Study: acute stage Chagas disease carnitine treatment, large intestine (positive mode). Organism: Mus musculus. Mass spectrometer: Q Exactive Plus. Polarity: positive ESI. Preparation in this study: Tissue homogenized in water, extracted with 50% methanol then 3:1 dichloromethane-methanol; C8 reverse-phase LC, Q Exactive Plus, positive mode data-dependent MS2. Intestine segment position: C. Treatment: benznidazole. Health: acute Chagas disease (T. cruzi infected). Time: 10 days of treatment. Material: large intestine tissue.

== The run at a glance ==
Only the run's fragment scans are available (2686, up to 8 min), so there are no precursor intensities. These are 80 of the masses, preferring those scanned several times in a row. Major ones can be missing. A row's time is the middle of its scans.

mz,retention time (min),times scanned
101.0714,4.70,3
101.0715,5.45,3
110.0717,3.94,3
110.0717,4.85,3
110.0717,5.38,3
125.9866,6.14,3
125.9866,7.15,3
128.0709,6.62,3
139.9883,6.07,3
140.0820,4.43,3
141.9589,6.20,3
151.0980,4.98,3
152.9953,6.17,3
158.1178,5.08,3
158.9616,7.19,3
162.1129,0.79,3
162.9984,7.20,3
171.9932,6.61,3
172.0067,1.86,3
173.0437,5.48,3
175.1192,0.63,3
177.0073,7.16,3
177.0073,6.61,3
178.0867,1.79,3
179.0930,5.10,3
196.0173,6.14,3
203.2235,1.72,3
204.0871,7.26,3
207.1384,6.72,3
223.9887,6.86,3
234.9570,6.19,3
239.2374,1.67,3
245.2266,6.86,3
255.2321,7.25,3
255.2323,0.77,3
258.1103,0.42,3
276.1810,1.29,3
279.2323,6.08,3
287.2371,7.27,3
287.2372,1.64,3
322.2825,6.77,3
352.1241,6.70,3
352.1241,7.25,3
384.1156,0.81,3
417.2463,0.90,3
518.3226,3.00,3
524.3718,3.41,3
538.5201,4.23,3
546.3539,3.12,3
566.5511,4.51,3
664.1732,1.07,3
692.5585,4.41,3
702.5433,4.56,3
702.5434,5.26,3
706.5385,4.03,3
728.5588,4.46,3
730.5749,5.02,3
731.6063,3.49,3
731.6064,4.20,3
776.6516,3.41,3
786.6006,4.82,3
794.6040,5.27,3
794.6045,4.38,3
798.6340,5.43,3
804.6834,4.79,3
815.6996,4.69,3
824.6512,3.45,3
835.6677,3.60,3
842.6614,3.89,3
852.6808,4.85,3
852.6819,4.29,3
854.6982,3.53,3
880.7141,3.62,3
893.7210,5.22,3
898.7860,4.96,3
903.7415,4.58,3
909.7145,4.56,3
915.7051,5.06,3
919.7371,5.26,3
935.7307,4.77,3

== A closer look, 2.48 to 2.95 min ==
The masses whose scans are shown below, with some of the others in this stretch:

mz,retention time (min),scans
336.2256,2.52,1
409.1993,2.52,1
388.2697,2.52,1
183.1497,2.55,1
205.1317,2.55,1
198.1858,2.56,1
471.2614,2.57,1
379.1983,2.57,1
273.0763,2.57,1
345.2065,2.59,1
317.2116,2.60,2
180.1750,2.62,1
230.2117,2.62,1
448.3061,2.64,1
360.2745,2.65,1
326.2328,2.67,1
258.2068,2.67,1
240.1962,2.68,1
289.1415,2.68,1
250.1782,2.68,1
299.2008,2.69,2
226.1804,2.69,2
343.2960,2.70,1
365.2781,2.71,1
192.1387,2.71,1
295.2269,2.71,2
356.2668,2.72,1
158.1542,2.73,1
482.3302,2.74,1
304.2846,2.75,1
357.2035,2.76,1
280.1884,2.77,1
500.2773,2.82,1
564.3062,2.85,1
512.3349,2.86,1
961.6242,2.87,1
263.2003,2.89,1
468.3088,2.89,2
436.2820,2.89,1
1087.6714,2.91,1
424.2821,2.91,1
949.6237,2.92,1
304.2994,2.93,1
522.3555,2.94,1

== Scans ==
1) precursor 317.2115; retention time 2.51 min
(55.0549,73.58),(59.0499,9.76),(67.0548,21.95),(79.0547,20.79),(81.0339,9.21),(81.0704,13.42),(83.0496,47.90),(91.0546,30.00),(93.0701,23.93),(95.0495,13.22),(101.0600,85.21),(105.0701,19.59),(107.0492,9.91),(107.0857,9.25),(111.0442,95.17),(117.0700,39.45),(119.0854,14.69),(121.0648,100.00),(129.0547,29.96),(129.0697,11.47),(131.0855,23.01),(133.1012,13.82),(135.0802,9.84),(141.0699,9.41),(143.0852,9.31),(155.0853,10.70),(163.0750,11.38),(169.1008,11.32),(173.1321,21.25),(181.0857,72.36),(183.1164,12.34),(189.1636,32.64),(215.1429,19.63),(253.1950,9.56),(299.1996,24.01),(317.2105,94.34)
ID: Assigned ions: 121.0648 C8H9O+, 111.0442 C6H7O2+. The ion is C20H29O3+.

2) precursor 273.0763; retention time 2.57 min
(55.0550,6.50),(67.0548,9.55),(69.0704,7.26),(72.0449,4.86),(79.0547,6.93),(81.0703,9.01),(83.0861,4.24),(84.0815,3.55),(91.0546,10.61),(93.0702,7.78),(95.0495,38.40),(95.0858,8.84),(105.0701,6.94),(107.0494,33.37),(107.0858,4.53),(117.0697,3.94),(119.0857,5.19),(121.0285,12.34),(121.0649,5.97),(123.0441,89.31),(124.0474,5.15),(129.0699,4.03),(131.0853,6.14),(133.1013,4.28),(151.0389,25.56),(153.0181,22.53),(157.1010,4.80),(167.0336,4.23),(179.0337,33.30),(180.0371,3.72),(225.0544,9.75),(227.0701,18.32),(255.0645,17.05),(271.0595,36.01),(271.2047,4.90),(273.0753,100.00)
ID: Assigned product ions: 179.0337 C9H7O4+, 123.0441 C7H7O2+, 107.0494 C7H7O+, 95.0495 C6H7O+. C15H13O5+; most likely C15H12O5 as [M+H]+. No structure assigned. Likely class: Isoflavonoids.
Chance of each structure for C15H12O5 [M+H]+:
- BIDD:ER0071, O=C1c2c(O)cc(O)cc2OCC1c1ccc(O)cc1: 0.52
- 6-Hydroxydihydrodaidzein, O=C1c2cc(O)c(O)cc2OCC1c1ccc(O)cc1: 0.18
- 8-Hydroxydihydrodaidzein, O=C1c2ccc(O)c(O)c2OCC1c1ccc(O)cc1: 0.05
- 7,8-dihydroxy-3-(4-hydroxyphenyl)-3,4-dihydrochromen-2-one, O=C1Oc2c(ccc(O)c2O)CC1c1ccc(O)cc1: 0.04
- none of these: 0.21

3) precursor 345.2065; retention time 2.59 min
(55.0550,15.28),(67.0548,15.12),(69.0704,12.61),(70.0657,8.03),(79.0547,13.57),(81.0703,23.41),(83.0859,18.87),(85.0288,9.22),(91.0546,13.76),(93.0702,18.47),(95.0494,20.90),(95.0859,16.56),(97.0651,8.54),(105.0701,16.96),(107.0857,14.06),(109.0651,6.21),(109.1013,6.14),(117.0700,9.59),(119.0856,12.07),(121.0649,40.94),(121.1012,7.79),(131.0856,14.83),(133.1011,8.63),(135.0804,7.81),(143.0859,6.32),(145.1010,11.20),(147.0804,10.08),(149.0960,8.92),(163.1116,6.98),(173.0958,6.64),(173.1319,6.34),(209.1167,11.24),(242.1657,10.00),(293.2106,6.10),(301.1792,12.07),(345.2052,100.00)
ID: Assigned ions: 121.0649 C8H9O+, 95.0494 C6H7O+, 81.0703 C6H9+. Formula only (level 4): ion C21H29O4+; adduct uncertain.

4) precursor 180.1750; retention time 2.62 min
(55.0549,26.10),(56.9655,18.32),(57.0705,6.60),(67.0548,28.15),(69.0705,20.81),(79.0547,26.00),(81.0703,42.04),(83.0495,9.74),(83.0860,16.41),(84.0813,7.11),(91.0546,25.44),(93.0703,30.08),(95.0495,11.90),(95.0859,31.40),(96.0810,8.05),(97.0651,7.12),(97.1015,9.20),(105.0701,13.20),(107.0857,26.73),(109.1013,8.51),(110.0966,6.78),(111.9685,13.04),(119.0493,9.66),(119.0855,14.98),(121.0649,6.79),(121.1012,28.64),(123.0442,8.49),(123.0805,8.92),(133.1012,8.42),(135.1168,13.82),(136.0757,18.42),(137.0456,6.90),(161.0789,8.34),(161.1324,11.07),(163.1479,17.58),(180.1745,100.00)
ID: Assigned ions: 95.0859 C7H11+, 93.0703 C7H9+, 81.0703 C6H9+. The ion is C12H22N+.

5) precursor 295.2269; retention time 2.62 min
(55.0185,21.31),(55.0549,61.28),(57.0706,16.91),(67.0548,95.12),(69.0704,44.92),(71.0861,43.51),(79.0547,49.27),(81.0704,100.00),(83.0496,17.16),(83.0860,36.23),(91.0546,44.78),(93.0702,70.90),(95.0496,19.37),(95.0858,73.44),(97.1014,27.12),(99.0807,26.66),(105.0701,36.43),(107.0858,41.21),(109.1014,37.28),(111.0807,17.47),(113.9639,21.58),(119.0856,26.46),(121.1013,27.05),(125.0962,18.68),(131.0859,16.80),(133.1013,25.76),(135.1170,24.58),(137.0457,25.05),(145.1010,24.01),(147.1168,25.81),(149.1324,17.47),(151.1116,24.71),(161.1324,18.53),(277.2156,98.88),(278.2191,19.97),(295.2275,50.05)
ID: Fragments: 277.2156 C18H29O2+, 81.0704 C6H9+, 67.0548 C5H7+. The ion is C18H31O3+.

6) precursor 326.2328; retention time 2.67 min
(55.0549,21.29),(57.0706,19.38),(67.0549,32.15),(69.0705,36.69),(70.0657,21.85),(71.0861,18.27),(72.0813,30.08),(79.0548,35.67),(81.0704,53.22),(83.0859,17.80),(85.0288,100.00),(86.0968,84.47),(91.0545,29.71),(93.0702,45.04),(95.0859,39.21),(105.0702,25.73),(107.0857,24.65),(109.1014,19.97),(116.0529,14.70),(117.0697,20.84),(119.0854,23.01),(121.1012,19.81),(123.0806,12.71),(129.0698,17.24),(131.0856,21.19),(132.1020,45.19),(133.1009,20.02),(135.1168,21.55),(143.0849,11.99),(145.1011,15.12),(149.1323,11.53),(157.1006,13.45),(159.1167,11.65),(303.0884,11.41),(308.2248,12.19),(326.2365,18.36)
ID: Assigned ions: 132.1020 C6H14NO2+, 86.0968 C5H12N+, 85.0288 C4H5O2+, 81.0704 C6H9+. The ion is C18H32NO4+.

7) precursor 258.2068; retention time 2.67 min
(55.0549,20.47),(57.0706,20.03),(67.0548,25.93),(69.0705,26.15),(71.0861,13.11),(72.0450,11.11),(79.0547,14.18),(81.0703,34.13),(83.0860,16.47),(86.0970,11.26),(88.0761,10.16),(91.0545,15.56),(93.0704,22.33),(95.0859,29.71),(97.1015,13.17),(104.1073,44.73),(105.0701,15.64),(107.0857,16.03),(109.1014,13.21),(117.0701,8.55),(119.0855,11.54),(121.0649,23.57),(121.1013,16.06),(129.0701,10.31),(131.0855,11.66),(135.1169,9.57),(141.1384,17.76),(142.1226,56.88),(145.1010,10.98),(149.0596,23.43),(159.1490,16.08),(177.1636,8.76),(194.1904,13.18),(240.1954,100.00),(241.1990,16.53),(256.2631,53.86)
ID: Assigned product ions: 240.1954 C14H26NO2+, 142.1226 C8H16NO+. The ion is C14H28NO3+.

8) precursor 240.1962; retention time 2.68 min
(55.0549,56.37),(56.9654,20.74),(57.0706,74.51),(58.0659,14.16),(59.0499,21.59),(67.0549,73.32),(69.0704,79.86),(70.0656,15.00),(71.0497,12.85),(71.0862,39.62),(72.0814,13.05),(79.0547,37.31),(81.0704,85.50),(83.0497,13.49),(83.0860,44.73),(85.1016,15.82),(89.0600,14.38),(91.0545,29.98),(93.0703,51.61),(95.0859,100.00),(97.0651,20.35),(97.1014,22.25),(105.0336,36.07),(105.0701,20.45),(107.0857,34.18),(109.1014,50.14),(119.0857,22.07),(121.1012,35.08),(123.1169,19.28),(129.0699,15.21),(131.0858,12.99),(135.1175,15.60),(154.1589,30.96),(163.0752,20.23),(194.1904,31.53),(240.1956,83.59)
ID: The ion is C14H26NO2+.

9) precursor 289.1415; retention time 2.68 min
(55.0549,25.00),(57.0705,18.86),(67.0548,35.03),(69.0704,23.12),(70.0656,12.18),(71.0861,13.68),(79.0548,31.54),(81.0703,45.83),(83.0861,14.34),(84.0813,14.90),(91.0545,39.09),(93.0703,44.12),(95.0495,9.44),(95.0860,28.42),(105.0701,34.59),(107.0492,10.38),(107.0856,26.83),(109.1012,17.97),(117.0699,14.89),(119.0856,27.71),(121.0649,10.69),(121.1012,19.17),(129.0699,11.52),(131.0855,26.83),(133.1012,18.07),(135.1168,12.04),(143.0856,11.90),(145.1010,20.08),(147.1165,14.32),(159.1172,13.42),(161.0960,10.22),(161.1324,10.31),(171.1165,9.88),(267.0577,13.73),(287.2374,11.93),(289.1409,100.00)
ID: By mass alone: 105.0701 C8H9+, 93.0703 C7H9+, 91.0545 C7H7+, 81.0703 C6H9+, 67.0548 C5H7+. Possible markers: 91.0545 (benzyl or tropylium).

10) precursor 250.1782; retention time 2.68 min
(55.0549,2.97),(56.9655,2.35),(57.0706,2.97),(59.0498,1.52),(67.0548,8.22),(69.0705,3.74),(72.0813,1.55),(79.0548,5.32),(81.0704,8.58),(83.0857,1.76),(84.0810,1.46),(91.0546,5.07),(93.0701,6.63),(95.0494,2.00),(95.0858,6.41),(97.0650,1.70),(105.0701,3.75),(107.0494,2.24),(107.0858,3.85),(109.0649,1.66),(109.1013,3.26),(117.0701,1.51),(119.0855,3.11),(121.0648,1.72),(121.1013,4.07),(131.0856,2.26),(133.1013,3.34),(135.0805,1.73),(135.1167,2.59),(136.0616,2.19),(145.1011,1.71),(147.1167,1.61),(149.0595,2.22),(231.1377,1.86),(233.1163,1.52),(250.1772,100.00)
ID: The ion is C13H25NNaO2+. Another ion of the same compound would help confirm this.

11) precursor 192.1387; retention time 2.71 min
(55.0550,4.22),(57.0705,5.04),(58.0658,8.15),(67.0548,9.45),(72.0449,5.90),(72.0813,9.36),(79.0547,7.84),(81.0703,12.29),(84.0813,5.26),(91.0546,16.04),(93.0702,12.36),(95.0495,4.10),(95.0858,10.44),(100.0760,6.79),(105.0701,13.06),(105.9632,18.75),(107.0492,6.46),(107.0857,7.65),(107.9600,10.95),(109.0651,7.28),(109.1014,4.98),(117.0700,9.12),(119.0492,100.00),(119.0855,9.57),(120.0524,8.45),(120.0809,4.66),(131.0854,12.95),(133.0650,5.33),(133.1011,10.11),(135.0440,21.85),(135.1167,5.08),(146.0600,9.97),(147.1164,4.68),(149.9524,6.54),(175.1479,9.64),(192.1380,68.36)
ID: Fragment formulas: 119.0492 C8H7O+, 105.0701 C8H9+, 91.0546 C7H7+. The ion is C12H18NO+.

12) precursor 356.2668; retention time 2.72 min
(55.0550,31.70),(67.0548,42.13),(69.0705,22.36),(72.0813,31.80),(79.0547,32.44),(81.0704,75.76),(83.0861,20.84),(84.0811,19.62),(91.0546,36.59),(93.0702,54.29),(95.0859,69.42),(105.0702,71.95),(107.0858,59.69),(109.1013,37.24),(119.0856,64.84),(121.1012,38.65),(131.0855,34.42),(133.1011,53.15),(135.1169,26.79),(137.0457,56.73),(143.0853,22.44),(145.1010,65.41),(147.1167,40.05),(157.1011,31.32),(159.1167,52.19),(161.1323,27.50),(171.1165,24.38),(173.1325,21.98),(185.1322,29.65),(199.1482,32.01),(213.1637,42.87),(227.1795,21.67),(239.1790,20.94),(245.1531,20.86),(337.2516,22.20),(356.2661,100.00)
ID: By mass alone: 145.1010 C11H13+, 119.0856 C9H11+, 105.0702 C8H9+, 95.0859 C7H11+, 81.0704 C6H9+.

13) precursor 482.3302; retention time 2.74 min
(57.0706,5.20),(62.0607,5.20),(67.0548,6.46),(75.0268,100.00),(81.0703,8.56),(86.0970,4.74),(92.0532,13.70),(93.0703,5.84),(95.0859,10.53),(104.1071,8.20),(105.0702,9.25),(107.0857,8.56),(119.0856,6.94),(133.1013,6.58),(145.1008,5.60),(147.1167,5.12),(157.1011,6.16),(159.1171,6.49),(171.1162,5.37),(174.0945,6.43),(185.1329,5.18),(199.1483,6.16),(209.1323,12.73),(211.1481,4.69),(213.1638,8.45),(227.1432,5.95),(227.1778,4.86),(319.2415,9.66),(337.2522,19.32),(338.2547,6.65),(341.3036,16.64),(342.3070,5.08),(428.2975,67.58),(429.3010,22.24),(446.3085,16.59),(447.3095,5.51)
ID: Fragment formulas: 428.2975 C27H42NOS+, 75.0268 C3H7S+. C27H48NO4S+; most likely C27H47NO4S as [M+H]+. No structure assigned. Likely class: Steroids and steroid derivatives.
Chance of each structure for C27H47NO4S [M+H]+:
- CSCCNC(=O)CCC(C)C1CCC2C3C(O)CC4CC(O)CCC4(C)C3CC(O)C12C: 0.45
- CSCCNC(=O)CCC(C)C1CCC2C3C(O)C(O)C4CC(O)CCC4(C)C3CCC12C: 0.14
- CSCCNC(=O)CCC(C)C1C(O)CC2C3C(O)CC4CC(O)CCC4(C)C3CCC21C (in silico): 0.03
- none of these: 0.38

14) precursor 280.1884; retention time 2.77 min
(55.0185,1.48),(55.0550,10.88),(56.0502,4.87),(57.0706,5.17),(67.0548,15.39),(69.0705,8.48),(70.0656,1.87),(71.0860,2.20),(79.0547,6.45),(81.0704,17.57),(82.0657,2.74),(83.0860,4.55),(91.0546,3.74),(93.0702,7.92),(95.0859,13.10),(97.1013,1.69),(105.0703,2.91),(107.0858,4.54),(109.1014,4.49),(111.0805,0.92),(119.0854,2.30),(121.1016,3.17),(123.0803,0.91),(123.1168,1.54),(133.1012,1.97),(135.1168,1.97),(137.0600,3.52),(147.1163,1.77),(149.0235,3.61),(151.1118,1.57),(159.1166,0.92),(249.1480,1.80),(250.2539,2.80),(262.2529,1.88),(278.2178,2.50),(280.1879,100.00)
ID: The ion is C14H27NNaO3+. Another ion of the same compound would help confirm this.

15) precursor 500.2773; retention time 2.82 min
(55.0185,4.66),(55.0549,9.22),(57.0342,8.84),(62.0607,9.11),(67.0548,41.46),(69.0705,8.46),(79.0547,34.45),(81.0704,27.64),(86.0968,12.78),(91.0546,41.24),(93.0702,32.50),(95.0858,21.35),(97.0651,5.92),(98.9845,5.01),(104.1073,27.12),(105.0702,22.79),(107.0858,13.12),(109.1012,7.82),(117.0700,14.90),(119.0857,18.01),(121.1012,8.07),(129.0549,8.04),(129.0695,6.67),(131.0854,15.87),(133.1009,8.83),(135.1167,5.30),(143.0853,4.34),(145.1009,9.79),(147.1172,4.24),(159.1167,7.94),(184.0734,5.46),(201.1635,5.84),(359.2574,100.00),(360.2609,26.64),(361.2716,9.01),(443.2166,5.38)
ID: Peaks explained: 359.2574 C23H35O3+, 91.0546 C7H7+, 67.0548 C5H7+. The ion is C25H43NO7P+. Likely class: Glycerophospholipids.

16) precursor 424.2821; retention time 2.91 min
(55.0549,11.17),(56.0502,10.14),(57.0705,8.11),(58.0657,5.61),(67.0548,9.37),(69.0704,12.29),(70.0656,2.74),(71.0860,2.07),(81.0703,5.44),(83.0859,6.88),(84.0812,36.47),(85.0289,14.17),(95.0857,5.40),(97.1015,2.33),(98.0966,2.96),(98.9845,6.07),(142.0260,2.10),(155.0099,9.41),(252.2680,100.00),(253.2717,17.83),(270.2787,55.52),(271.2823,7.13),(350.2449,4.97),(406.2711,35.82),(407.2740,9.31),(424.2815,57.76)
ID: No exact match. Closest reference: LPE O-16:1 ([M+H]+ 438.2979), shifted by -14.0157 (-CH2). So [M+H]+ of C20H42NO6P. The link is tentative.

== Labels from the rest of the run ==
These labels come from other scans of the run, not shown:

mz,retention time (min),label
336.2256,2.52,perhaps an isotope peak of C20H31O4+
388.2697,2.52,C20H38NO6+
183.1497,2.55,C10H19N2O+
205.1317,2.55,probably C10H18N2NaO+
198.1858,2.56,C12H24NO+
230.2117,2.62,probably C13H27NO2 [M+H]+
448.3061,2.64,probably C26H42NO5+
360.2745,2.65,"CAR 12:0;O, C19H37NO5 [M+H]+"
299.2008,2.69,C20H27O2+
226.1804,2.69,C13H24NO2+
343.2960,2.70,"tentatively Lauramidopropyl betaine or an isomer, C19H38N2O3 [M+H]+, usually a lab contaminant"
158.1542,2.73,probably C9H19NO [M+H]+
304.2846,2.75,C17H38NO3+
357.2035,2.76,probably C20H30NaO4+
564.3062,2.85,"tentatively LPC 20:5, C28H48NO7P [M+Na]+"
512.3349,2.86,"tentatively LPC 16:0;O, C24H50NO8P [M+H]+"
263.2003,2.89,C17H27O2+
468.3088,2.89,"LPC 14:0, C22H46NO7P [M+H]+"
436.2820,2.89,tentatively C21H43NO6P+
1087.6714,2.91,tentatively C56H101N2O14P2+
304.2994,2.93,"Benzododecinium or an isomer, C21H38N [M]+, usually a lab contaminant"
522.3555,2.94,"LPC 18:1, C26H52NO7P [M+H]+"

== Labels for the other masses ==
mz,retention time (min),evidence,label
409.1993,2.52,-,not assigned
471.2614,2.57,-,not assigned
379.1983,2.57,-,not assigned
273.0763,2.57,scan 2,probably C15H12O5 [M+H]+
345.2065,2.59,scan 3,C21H29O4+
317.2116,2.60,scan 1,C20H29O3+
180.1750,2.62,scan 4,C12H22N+
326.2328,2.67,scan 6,C18H32NO4+
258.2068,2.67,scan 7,C14H28NO3+
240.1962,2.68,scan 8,C14H26NO2+
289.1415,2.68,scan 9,not assigned
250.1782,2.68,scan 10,probably C13H25NNaO2+
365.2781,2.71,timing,"probably [M+Na]+ of the molecule that gives 343.2960 (tentatively Lauramidopropyl betaine or an isomer), usually a lab contaminant"
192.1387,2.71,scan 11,C12H18NO+
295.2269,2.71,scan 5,C18H31O3+
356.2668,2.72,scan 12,not assigned
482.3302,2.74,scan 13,probably C27H47NO4S [M+H]+
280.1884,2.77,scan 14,probably C14H27NNaO3+
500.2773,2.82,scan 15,C25H43NO7P+
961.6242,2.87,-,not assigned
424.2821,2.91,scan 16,probably C20H42NO6P [M+H]+
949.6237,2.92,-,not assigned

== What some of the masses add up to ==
- At 2.70 min, 2 masses probably come from one molecule, tentatively Lauramidopropyl betaine or an isomer (C19H38N2O3), usually a lab contaminant: 343.2960 [M+H]+ and 365.2781 [M+Na]+.